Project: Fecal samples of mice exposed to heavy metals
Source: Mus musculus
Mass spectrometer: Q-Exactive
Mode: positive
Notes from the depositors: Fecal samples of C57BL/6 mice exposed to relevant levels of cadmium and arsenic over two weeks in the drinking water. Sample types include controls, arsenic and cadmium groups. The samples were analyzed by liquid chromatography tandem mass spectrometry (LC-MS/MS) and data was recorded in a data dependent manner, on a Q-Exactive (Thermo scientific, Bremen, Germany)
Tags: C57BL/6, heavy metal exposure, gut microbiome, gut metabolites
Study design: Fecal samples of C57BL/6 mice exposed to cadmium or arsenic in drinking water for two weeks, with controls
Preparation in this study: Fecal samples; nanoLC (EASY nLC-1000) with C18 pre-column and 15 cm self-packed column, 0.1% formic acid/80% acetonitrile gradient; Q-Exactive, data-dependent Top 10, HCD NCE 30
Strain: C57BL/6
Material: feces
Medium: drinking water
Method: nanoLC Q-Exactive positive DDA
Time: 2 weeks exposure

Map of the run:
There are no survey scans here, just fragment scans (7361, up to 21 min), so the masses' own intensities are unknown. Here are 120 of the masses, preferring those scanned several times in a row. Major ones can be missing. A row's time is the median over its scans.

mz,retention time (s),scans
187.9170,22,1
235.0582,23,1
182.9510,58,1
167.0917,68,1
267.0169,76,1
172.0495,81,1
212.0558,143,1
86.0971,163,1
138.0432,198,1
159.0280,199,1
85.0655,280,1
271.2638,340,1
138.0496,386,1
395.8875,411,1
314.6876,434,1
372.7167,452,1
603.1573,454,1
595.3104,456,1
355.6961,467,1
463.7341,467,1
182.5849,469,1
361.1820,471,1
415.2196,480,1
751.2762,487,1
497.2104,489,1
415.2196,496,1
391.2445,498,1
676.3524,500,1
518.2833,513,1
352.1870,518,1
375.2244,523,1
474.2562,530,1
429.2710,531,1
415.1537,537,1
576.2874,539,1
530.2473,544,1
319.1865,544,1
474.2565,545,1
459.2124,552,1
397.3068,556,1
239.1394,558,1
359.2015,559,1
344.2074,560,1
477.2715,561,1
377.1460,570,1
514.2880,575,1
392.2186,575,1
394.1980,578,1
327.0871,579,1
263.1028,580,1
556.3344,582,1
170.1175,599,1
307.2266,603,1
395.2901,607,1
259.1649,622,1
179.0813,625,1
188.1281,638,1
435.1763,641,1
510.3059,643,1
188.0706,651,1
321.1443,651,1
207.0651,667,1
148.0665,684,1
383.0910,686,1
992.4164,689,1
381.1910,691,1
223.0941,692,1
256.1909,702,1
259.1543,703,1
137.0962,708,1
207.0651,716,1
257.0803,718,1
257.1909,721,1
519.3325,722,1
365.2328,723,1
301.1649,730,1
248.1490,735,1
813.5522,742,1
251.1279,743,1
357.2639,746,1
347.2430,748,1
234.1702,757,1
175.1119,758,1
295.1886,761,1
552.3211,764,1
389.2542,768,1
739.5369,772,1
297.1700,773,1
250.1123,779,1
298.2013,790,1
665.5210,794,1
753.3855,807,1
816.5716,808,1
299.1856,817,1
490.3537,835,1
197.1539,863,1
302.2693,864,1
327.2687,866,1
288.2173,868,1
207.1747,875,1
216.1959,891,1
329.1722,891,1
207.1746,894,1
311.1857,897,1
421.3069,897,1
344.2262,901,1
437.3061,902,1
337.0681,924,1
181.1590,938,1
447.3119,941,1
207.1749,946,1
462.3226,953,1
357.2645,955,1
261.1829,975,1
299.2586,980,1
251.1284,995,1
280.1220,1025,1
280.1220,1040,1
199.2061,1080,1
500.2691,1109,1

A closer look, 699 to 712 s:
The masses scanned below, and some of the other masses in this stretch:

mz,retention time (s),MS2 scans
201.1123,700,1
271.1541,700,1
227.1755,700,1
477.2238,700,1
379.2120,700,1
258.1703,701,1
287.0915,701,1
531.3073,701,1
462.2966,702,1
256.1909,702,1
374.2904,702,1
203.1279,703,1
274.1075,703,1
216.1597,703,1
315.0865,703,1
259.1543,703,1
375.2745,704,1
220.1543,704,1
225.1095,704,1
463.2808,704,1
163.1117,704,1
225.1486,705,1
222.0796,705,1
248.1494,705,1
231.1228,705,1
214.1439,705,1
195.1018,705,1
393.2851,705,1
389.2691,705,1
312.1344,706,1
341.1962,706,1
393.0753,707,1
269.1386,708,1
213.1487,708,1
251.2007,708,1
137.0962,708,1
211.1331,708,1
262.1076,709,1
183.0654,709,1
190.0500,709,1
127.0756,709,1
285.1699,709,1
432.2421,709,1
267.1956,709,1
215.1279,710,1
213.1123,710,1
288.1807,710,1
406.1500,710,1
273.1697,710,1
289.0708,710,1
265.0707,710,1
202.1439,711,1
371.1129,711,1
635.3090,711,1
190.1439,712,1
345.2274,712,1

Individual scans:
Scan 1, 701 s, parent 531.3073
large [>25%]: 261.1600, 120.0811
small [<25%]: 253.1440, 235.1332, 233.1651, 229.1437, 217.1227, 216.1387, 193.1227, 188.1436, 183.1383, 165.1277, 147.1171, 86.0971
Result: Best ion formula, uncertain: C29H43N2O7+. Confidence 0.78.
Peak formulas, by exact mass:
- 86.0971: C5H12N+
- 120.0811: C8H10N+
- 147.1171: C11H15+
- 165.1277: C11H17O+
- 183.1383: C11H19O2+
- 188.1436: C13H18N+
- 193.1227: C12H17O2+
- 216.1387: C14H18NO+
- 229.1437: C12H21O4+
- 233.1651: C14H21N2O+
- 235.1332: C14H19O3+
- 261.1600: C15H21N2O2+

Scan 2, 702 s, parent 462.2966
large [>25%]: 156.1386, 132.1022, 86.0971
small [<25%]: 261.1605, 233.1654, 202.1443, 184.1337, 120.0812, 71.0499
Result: Ion C25H40N3O5+, likely [M+H]+ of C25H39N3O5; structure open. Confidence 0.87.
Peak formulas, by exact mass:
- 71.0499: C4H7O+
- 86.0971: C5H12N+
- 120.0812: C8H10N+
- 132.1022: C6H14NO2+
- 156.1386: C9H18NO+
- 184.1337: C10H18NO2+
- 202.1443: C10H20NO3+
- 261.1605: C15H21N2O2+

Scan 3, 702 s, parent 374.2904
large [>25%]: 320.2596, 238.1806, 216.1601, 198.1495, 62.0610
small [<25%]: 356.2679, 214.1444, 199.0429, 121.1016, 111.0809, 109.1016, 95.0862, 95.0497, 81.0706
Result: Tentatively the lipid NAE 18:1;O3 (C20H39NO5, [M+H]+). Confidence 0.51.
Peak formulas, by exact mass:
- 62.0610: C2H8NO+
- 81.0706: C6H9+
- 95.0497: C6H7O+
- 95.0862: C7H11+
- 109.1016: C8H13+
- 111.0809: C7H11O+
- 121.1016: C9H13+
- 198.1495: C11H20NO2+
- 214.1444: C11H20NO3+
- 216.1601: C11H22NO3+
- 320.2596: C20H34NO2+ (loss of 3 H2O)

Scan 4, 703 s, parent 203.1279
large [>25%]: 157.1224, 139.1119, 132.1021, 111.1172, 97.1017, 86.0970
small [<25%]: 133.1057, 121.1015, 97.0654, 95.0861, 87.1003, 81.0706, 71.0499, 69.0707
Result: Neutral losses: CH2O2 to 157.1224, CH2O2 + H2O to 139.1119. Small ions: 111.1172 C8H15+, 97.1017 C7H13+, 97.0654 C6H9O+, 86.0970 C5H12N+, 81.0706 C6H9+, 71.0499 C4H7O+, 69.0707 C5H9+. Commonly read as 86.0970 (leucine or isoleucine immonium), though other structures fit. No confident formula. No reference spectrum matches.

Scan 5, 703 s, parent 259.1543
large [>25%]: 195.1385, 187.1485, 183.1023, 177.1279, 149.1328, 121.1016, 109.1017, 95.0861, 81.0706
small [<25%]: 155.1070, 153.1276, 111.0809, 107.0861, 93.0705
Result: Best ion formula, uncertain: C13H23O5+. Confidence 0.81.
Peak formulas, by exact mass:
- 81.0706: C6H9+
- 93.0705: C7H9+
- 95.0861: C7H11+
- 107.0861: C8H11+
- 109.1017: C8H13+
- 111.0809: C7H11O+
- 121.1016: C9H13+
- 149.1328: C11H17+
- 153.1276: C10H17O+
- 155.1070: C9H15O2+
- 177.1279: C12H17O+
- 183.1023: C10H15O3+ (loss of C3H8O2)
- 195.1385: C12H19O2+ (loss of CH2O2 + H2O)

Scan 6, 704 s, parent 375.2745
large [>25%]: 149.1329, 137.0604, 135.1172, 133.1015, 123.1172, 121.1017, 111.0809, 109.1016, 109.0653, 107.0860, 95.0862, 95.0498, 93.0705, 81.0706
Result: Ion C20H39O6+, likely [M+H]+ of C20H38O6; structure open. Confidence 0.80.
Peak formulas, by exact mass:
- 81.0706: C6H9+
- 93.0705: C7H9+
- 95.0498: C6H7O+
- 95.0862: C7H11+
- 107.0860: C8H11+
- 109.0653: C7H9O+
- 109.1016: C8H13+
- 111.0809: C7H11O+
- 121.1017: C9H13+
- 123.1172: C9H15+
- 133.1015: C10H13+
- 135.1172: C10H15+
- 137.0604: C8H9O2+
- 149.1329: C11H17+

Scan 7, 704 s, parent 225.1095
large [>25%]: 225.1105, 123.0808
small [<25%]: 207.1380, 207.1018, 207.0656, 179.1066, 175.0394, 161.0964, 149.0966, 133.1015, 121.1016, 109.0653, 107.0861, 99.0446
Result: Best ion formula, uncertain: C10H18NaO4+. This scan alone may not settle the call. Confidence 0.81.
Peak formulas, by exact mass:
- 99.0446: C5H7O2+
- 107.0861: C8H11+
- 109.0653: C7H9O+
- 121.1016: C9H13+
- 123.0808: C8H11O+
- 133.1015: C10H13+
- 149.0966: C10H13O+
- 225.1105: C10H18NaO4+ precursor

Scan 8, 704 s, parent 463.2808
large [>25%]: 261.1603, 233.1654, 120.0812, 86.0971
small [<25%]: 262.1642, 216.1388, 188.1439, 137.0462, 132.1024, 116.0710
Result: Small ions: 120.0812 C8H10N+, 86.0971 C5H12N+. Commonly read as 120.0812 (phenylalanine immonium), 86.0971 (leucine or isoleucine immonium), though other structures fit. Formula candidates: C25H39N2O6+ 0.46. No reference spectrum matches.

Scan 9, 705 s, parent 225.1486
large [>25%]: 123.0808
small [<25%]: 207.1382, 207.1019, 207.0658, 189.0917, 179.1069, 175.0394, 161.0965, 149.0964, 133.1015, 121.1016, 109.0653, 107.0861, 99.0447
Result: Ion C13H21O3+, likely [M+H]+ of C13H20O3; structure open. Confidence 0.84.
Peak formulas, by exact mass:
- 99.0447: C5H7O2+
- 107.0861: C8H11+
- 109.0653: C7H9O+
- 121.1016: C9H13+
- 123.0808: C8H11O+
- 133.1015: C10H13+ (loss of C3H8O3)
- 149.0964: C10H13O+ (loss of C3H8O2)
- 161.0965: C11H13O+
- 179.1069: C11H15O2+ (loss of C2H6O)
- 207.1382: C13H19O2+ (loss of H2O)

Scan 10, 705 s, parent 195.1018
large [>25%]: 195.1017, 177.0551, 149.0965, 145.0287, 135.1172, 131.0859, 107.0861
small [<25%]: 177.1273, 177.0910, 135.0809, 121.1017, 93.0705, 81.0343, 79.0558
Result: Ion C11H15O3+, likely [M+H]+ of C11H14O3; structure open. Confidence 0.74.
Peak formulas, by exact mass:
- 81.0343: C5H5O+
- 93.0705: C7H9+
- 107.0861: C8H11+ (loss of C3H4O3)
- 121.1017: C9H13+ (loss of C2H2O3)
- 131.0859: C10H11+ (loss of CH2O2 + H2O)
- 135.0809: C9H11O+ (loss of C2H4O2)
- 149.0965: C10H13O+ (loss of CH2O2)
- 177.0910: C11H13O2+ (loss of H2O)
- 195.1017: C11H15O3+ precursor

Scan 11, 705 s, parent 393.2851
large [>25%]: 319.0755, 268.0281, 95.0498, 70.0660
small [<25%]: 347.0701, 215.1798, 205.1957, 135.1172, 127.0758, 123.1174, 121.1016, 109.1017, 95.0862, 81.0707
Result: Small ions: 135.1172 C10H15+, 123.1174 C9H15+, 121.1016 C9H13+, 109.1017 C8H13+, 95.0862 C7H11+, 95.0498 C6H7O+, 81.0707 C6H9+, 70.0660 C4H8N+. Commonly read as 70.0660 (proline immonium), though other structures fit. No confident formula. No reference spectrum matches.

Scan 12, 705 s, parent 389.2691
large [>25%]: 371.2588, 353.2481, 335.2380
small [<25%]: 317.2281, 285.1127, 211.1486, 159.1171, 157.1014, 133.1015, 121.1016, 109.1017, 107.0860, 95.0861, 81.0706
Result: Ion C24H37O4+, likely [M+H-2H2O]+ of C24H40O6; structure open. Confidence 0.82. Class: Steroids and steroid derivatives.
Peak formulas, by exact mass:
- 81.0706: C6H9+
- 95.0861: C7H11+
- 107.0860: C8H11+
- 109.1017: C8H13+
- 121.1016: C9H13+
- 133.1015: C10H13+
- 157.1014: C12H13+
- 159.1171: C12H15+
- 211.1486: C16H19+
- 317.2281: C24H29+
- 335.2380: C24H31O+ (loss of 3 H2O)
- 353.2481: C24H33O2+ (loss of 2 H2O)
- 371.2588: C24H35O3+ (loss of H2O)
Chance of each structure:
- 3beta,7alpha,12alpha-Trihydroxychol-5-en-24-oic Acid, CC(CCC(=O)O)C1CCC2C3C(O)C=C4CC(O)CCC4(C)C3CC(O)C12C as [M+H-H2O]+: 0.11
- CC(CCC(=O)O)C1CCC2C3C(O)C(O)C4CC(O)CCC4(C)C3CC(O)C12C as [M+H-2H2O]+: 0.05
- CC(CCC(=O)O)C1CCC2C3C(=O)C(O)C4CC(O)CCC4(C)C3CCC12C as [M+H-H2O]+: 0.04
- something else: 0.80

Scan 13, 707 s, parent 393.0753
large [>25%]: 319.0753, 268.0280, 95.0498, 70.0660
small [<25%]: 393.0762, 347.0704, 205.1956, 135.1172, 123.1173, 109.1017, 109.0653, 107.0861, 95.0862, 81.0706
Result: Neutral losses: C2H2O3 to 319.0753. Formula candidates: C17H17N2O7S+ 0.75. Top candidate: [M+H]+ of C17H16N2O7S. If C17H17N2O7S+: assigned ions: 347.0704 C16H15N2O5S+, 319.0753 C15H15N2O4S+, 268.0280 C11H10NO5S+, 109.0653 C7H9O+, 107.0861 C8H11+, 95.0862 C7H11+, 95.0498 C6H7O+, 81.0706 C6H9+, 70.0660 C4H8N+. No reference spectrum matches.

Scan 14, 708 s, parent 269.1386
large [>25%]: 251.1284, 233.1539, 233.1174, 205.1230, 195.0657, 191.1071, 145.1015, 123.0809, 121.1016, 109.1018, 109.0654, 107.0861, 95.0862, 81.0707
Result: Best ion formula, uncertain: C14H21O5+. Confidence 0.83.
Peak formulas, by exact mass:
- 81.0707: C6H9+
- 95.0862: C7H11+
- 107.0861: C8H11+
- 109.0654: C7H9O+
- 109.1018: C8H13+
- 121.1016: C9H13+
- 123.0809: C8H11O+
- 145.1015: C11H13+
- 191.1071: C12H15O2+ (loss of C2H6O3)
- 195.0657: C10H11O4+ (loss of C4H10O)
- 205.1230: C13H17O2+ (loss of CH2O2 + H2O)
- 233.1174: C14H17O3+ (loss of 2 H2O)
- 251.1284: C14H19O4+ (loss of H2O)
Chance of each structure for C14H20O5 [M+H]+:
- CC1C(=O)OC2OC3(C)CCC4CCCC1C42OO3: 0.10
- CC1CCC2C(C)C(=O)OC3OC4CCC1C32OO4: 0.05
- CC1CCC2C(C)C(=O)OC3OC4(C)CC1C32OO4: 0.04
- something else: 0.81

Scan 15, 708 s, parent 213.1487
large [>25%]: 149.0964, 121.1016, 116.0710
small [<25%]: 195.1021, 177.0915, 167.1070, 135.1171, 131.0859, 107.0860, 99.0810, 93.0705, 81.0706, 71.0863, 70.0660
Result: Neutral losses: C2H6O to 167.1070. Small ions: 135.1171 C10H15+, 121.1016 C9H13+, 107.0860 C8H11+, 99.0810 C6H11O+, 93.0705 C7H9+, 81.0706 C6H9+, 71.0863 C5H11+. No confident formula. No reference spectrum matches.

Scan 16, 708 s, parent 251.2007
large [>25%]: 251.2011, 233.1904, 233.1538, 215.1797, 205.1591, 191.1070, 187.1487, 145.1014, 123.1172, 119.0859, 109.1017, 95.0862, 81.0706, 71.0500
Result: Ion formula C16H27O2+; adduct and structure open. Confidence 1.00.
Peak formulas, by exact mass:
- 71.0500: C4H7O+
- 81.0706: C6H9+
- 95.0862: C7H11+
- 109.1017: C8H13+
- 119.0859: C9H11+
- 123.1172: C9H15+
- 187.1487: C14H19+
- 205.1591: C14H21O+ (loss of C2H6O)
- 215.1797: C16H23+ (loss of 2 H2O)
- 233.1904: C16H25O+ (loss of H2O)
- 251.2011: C16H27O2+ precursor

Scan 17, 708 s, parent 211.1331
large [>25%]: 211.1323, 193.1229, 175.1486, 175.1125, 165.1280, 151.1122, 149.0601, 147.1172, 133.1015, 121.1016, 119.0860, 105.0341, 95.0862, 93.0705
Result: Ion formula C12H19O3+; adduct and structure open. Confidence 1.00.
Peak formulas, by exact mass:
- 93.0705: C7H9+
- 95.0862: C7H11+
- 105.0341: C7H5O+
- 119.0860: C9H11+ (loss of C3H8O3)
- 121.1016: C9H13+ (loss of C3H6O3)
- 133.1015: C10H13+ (loss of C2H6O3)
- 147.1172: C11H15+ (loss of CH2O2 + H2O)
- 149.0601: C9H9O2+
- 151.1122: C10H15O+ (loss of C2H4O2)
- 165.1280: C11H17O+ (loss of CH2O2)
- 175.1125: C12H15O+ (loss of 2 H2O)
- 193.1229: C12H17O2+ (loss of H2O)
- 211.1323: C12H19O3+ precursor

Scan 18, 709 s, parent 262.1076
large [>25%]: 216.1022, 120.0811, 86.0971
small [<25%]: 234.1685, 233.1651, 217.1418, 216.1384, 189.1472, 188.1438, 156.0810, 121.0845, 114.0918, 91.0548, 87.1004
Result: Ion C14H16NO4+, likely [M+H]+ of C14H15NO4; structure open. Confidence 0.90. Class: Carboxylic acids and derivatives.
Peak formulas, by exact mass:
- 91.0548: C7H7+
- 114.0918: C6H12NO+
- 120.0811: C8H10N+
- 216.1022: C13H14NO2+ (loss of CH2O2)

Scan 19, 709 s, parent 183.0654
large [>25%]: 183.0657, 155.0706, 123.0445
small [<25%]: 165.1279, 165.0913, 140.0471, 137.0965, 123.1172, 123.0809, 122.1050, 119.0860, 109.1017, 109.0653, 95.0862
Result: Ion C9H11O4+, likely [M+H]+ of C9H10O4; structure open. Confidence 0.81.
Peak formulas, by exact mass:
- 95.0862: C7H11+ (loss of C2O4)
- 109.0653: C7H9O+ (loss of C2H2O3)
- 123.0445: C7H7O2+ (loss of C2H4O2)
- 140.0471: C7H8O3+•
- 155.0706: C8H11O3+ (loss of CO)
- 183.0657: C9H11O4+ precursor
Chance of each structure for C9H10O4 [M+H]+:
- Syringaldehyde, COc1cc(C=O)cc(OC)c1O: 0.07
- 2-hydroxy-4,6-dimethoxybenzaldehyde, COc1cc(O)c(C=O)c(OC)c1: 0.06
- 2,10-dioxatricyclo[5.3.1.04,11]undecane-3,9-dione, O=C1CC2CCC3C(=O)OC(O1)C23: 0.05
- something else: 0.82

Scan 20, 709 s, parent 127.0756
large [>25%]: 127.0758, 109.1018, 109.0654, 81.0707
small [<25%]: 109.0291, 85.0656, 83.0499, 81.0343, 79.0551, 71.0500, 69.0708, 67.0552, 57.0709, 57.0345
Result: Ion C7H11O2+, likely [M+H]+ of C7H10O2; structure open. Confidence 0.84.
Peak formulas, by exact mass:
- 57.0345: C3H5O+ (loss of C4H6O)
- 57.0709: C4H9+ (loss of C3H2O2)
- 67.0552: C5H7+ (loss of C2H4O2)
- 69.0708: C5H9+ (loss of C2H2O2)
- 71.0500: C4H7O+ (loss of C3H4O)
- 79.0551: C6H7+ (loss of CH4O2)
- 81.0343: C5H5O+ (loss of C2H6O)
- 81.0707: C6H9+ (loss of CH2O2)
- 83.0499: C5H7O+ (loss of C2H4O)
- 85.0656: C5H9O+ (loss of C2H2O)
- 109.0654: C7H9O+ (loss of H2O)
- 127.0758: C7H11O2+ precursor

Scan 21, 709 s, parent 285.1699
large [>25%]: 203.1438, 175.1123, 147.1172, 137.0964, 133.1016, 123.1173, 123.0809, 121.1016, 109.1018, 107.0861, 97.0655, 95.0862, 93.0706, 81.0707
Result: Ion C15H25O5+, likely [M+H]+ of C15H24O5; structure open. Confidence 0.79.
Peak formulas, by exact mass:
- 81.0707: C6H9+
- 93.0706: C7H9+
- 95.0862: C7H11+
- 97.0655: C6H9O+
- 107.0861: C8H11+
- 109.1018: C8H13+
- 121.1016: C9H13+
- 123.0809: C8H11O+
- 123.1173: C9H15+
- 133.1016: C10H13+
- 137.0964: C9H13O+
- 147.1172: C11H15+
- 175.1123: C12H15O+
- 203.1438: C14H19O+

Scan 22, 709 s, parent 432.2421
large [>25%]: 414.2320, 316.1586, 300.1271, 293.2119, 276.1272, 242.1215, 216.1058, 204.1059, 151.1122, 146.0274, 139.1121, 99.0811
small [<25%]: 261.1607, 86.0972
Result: Ion C21H38NO6S+, likely [M+H]+ of C21H37NO6S; structure open. Confidence 0.93.
Peak formulas, by exact mass:
- 86.0972: C5H12N+
- 99.0811: C6H11O+
- 139.1121: C9H15O+
- 146.0274: C5H8NO2S+
- 151.1122: C10H15O+
- 204.1059: C9H18NO2S+
- 216.1058: C10H18NO2S+
- 242.1215: C12H20NO2S+
- 276.1272: C12H22NO4S+
- 293.2119: C18H29O3+
- 300.1271: C14H22NO4S+
- 316.1586: C15H26NO4S+
- 414.2320: C21H36NO5S+ (loss of H2O)

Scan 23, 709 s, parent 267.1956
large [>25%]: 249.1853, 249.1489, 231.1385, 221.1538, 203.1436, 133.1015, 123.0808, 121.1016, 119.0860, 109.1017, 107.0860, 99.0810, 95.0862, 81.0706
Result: Ion formula C16H27O3+; adduct and structure open. Confidence 1.00.
Peak formulas, by exact mass:
- 81.0706: C6H9+
- 95.0862: C7H11+
- 99.0810: C6H11O+
- 107.0860: C8H11+
- 109.1017: C8H13+
- 119.0860: C9H11+
- 121.1016: C9H13+
- 123.0808: C8H11O+
- 133.1015: C10H13+
- 203.1436: C14H19O+
- 221.1538: C14H21O2+ (loss of C2H6O)
- 249.1853: C16H25O2+ (loss of H2O)

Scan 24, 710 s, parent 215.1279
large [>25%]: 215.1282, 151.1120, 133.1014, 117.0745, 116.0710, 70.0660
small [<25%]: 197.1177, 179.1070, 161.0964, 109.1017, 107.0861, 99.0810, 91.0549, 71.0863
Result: Neutral losses: H2O to 197.1177, 2 H2O to 179.1070, 3 H2O to 161.0964, CH2O2 + H2O to 151.1120. Small ions: 109.1017 C8H13+, 107.0861 C8H11+, 99.0810 C6H11O+, 71.0863 C5H11+, 70.0660 C4H8N+. Commonly read as 70.0660 (proline immonium), though other structures fit. No confident formula. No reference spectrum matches.

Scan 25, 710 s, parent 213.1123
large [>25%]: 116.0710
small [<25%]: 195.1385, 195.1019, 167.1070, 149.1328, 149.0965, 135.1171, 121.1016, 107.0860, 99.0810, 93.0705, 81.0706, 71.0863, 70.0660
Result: Neutral losses: CH2O2 to 167.1070, CH2O2 + H2O to 149.0965, C5H8O4 to 81.0706. Small ions: 135.1171 C10H15+, 121.1016 C9H13+, 107.0860 C8H11+, 99.0810 C6H11O+, 93.0705 C7H9+, 81.0706 C6H9+, 71.0863 C5H11+, 70.0660 C4H8N+. Commonly read as 70.0660 (proline immonium), though other structures fit. No confident formula. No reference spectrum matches.

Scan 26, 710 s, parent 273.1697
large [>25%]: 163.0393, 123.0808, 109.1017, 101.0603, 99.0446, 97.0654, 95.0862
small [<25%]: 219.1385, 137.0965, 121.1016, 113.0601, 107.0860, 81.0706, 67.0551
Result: Ion formula C14H25O5+; adduct and structure open. Another ion of the same compound would help confirm this. Confidence 0.91.
Peak formulas, by exact mass:
- 67.0551: C5H7+
- 81.0706: C6H9+
- 95.0862: C7H11+
- 97.0654: C6H9O+
- 99.0446: C5H7O2+
- 101.0603: C5H9O2+
- 107.0860: C8H11+
- 109.1017: C8H13+
- 113.0601: C6H9O2+
- 121.1016: C9H13+
- 123.0808: C8H11O+
- 137.0965: C9H13O+
- 219.1385: C14H19O2+ (loss of 3 H2O)

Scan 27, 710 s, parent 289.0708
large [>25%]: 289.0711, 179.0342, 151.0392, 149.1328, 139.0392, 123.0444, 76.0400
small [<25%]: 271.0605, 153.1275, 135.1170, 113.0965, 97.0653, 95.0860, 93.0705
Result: Ion formula C15H13O6+; adduct and structure open.

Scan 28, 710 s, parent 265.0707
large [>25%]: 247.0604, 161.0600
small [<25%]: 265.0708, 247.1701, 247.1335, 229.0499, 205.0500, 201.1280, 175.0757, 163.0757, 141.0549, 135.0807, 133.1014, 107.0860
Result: Ion C13H13O6+, likely [M+H]+ of C13H12O6; structure open. Confidence 0.97.
Peak formulas, by exact mass:
- 133.1014: C10H13+
- 135.0807: C9H11O+
- 141.0549: C7H9O3+
- 161.0600: C10H9O2+
- 163.0757: C10H11O2+
- 175.0757: C11H11O2+ (loss of C2H2O4)
- 205.0500: C11H9O4+ (loss of C2H4O2)
- 229.0499: C13H9O4+ (loss of 2 H2O)
- 247.0604: C13H11O5+ (loss of H2O)
- 265.0708: C13H13O6+ precursor

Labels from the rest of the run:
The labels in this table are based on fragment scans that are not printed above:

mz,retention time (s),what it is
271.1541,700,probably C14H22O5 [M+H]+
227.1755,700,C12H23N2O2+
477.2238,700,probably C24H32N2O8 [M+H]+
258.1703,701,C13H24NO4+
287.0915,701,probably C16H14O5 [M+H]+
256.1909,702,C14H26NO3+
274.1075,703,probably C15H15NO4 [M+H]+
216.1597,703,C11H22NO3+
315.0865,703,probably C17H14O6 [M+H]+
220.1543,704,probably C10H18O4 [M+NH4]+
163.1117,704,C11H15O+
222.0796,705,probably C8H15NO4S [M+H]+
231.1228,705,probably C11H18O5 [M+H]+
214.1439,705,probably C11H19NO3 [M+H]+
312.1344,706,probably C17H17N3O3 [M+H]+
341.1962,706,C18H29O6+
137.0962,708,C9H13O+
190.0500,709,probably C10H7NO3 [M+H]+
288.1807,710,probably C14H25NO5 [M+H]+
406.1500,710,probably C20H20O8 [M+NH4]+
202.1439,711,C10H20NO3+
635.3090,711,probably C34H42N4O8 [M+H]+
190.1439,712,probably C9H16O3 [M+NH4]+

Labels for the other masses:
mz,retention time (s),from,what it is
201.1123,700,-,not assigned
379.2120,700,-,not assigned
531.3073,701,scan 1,tentatively C29H43N2O7+
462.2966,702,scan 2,probably C25H39N3O5 [M+H]+
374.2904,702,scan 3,"tentatively NAE 18:1;O3, C20H39NO5 [M+H]+"
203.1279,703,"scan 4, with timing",probably [M+H]+ of the molecule that gives 220.1543 (C10H18O4)
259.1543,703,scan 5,tentatively C13H23O5+
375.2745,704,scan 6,probably C20H38O6 [M+H]+
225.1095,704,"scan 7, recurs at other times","tentatively C10H18NaO4+ (perhaps background, or a peak's tail)"
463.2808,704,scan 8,not assigned
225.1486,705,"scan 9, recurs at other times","probably C13H20O3 [M+H]+ (perhaps background, or a peak's tail)"
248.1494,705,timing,probably [M+NH4]+ of the molecule that gives 231.1228 (C11H18O5)
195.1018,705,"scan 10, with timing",probably [M+H-2H2O]+ of the molecule that gives 231.1228 (C11H18O5)
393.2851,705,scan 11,not assigned
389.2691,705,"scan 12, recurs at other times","probably C24H40O6 [M+H-2H2O]+ (perhaps background, or a peak's tail)"
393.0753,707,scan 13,not assigned
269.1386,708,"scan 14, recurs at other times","tentatively C14H21O5+ (perhaps background, or a peak's tail)"
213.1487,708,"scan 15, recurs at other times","not assigned (perhaps background, or a peak's tail)"
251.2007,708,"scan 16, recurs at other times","C16H27O2+ (perhaps background, or a peak's tail)"
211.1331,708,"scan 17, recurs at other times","C12H19O3+ (perhaps background, or a peak's tail)"
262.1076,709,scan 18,probably C14H15NO4 [M+H]+
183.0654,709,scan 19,probably C9H10O4 [M+H]+
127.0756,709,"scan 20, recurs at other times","probably C7H10O2 [M+H]+ (perhaps background, or a peak's tail)"
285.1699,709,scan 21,probably C15H24O5 [M+H]+
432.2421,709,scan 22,probably C21H37NO6S [M+H]+
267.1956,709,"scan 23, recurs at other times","C16H27O3+ (perhaps background, or a peak's tail)"
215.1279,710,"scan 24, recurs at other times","not assigned (perhaps background, or a peak's tail)"
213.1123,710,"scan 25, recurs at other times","not assigned (perhaps background, or a peak's tail)"
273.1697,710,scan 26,probably C14H25O5+
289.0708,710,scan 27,probably C15H13O6+
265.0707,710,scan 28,probably C13H12O6 [M+H]+
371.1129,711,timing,probably [M+H-H2O]+ of the molecule that gives 406.1500 (C20H20O8)
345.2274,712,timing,probably [2M+H]+ of the molecule that gives 190.1439 (C9H16O3)

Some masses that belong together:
- At 704 s, 2 masses probably come from one molecule, C10H18O4: 220.1543 [M+NH4]+ and 203.1279 [M+H]+.
- At 705 s, 3 masses probably come from one molecule, C11H18O5: 231.1228 [M+H]+, 248.1494 [M+NH4]+ and 195.1018 [M+H-2H2O]+.
- At 710 s, 2 masses probably come from one molecule, C20H20O8: 406.1500 [M+NH4]+ and 371.1129 [M+H-H2O]+.
- At 712 s, 2 masses probably come from one molecule, C9H16O3: 190.1439 [M+NH4]+ and 345.2274 [2M+H]+.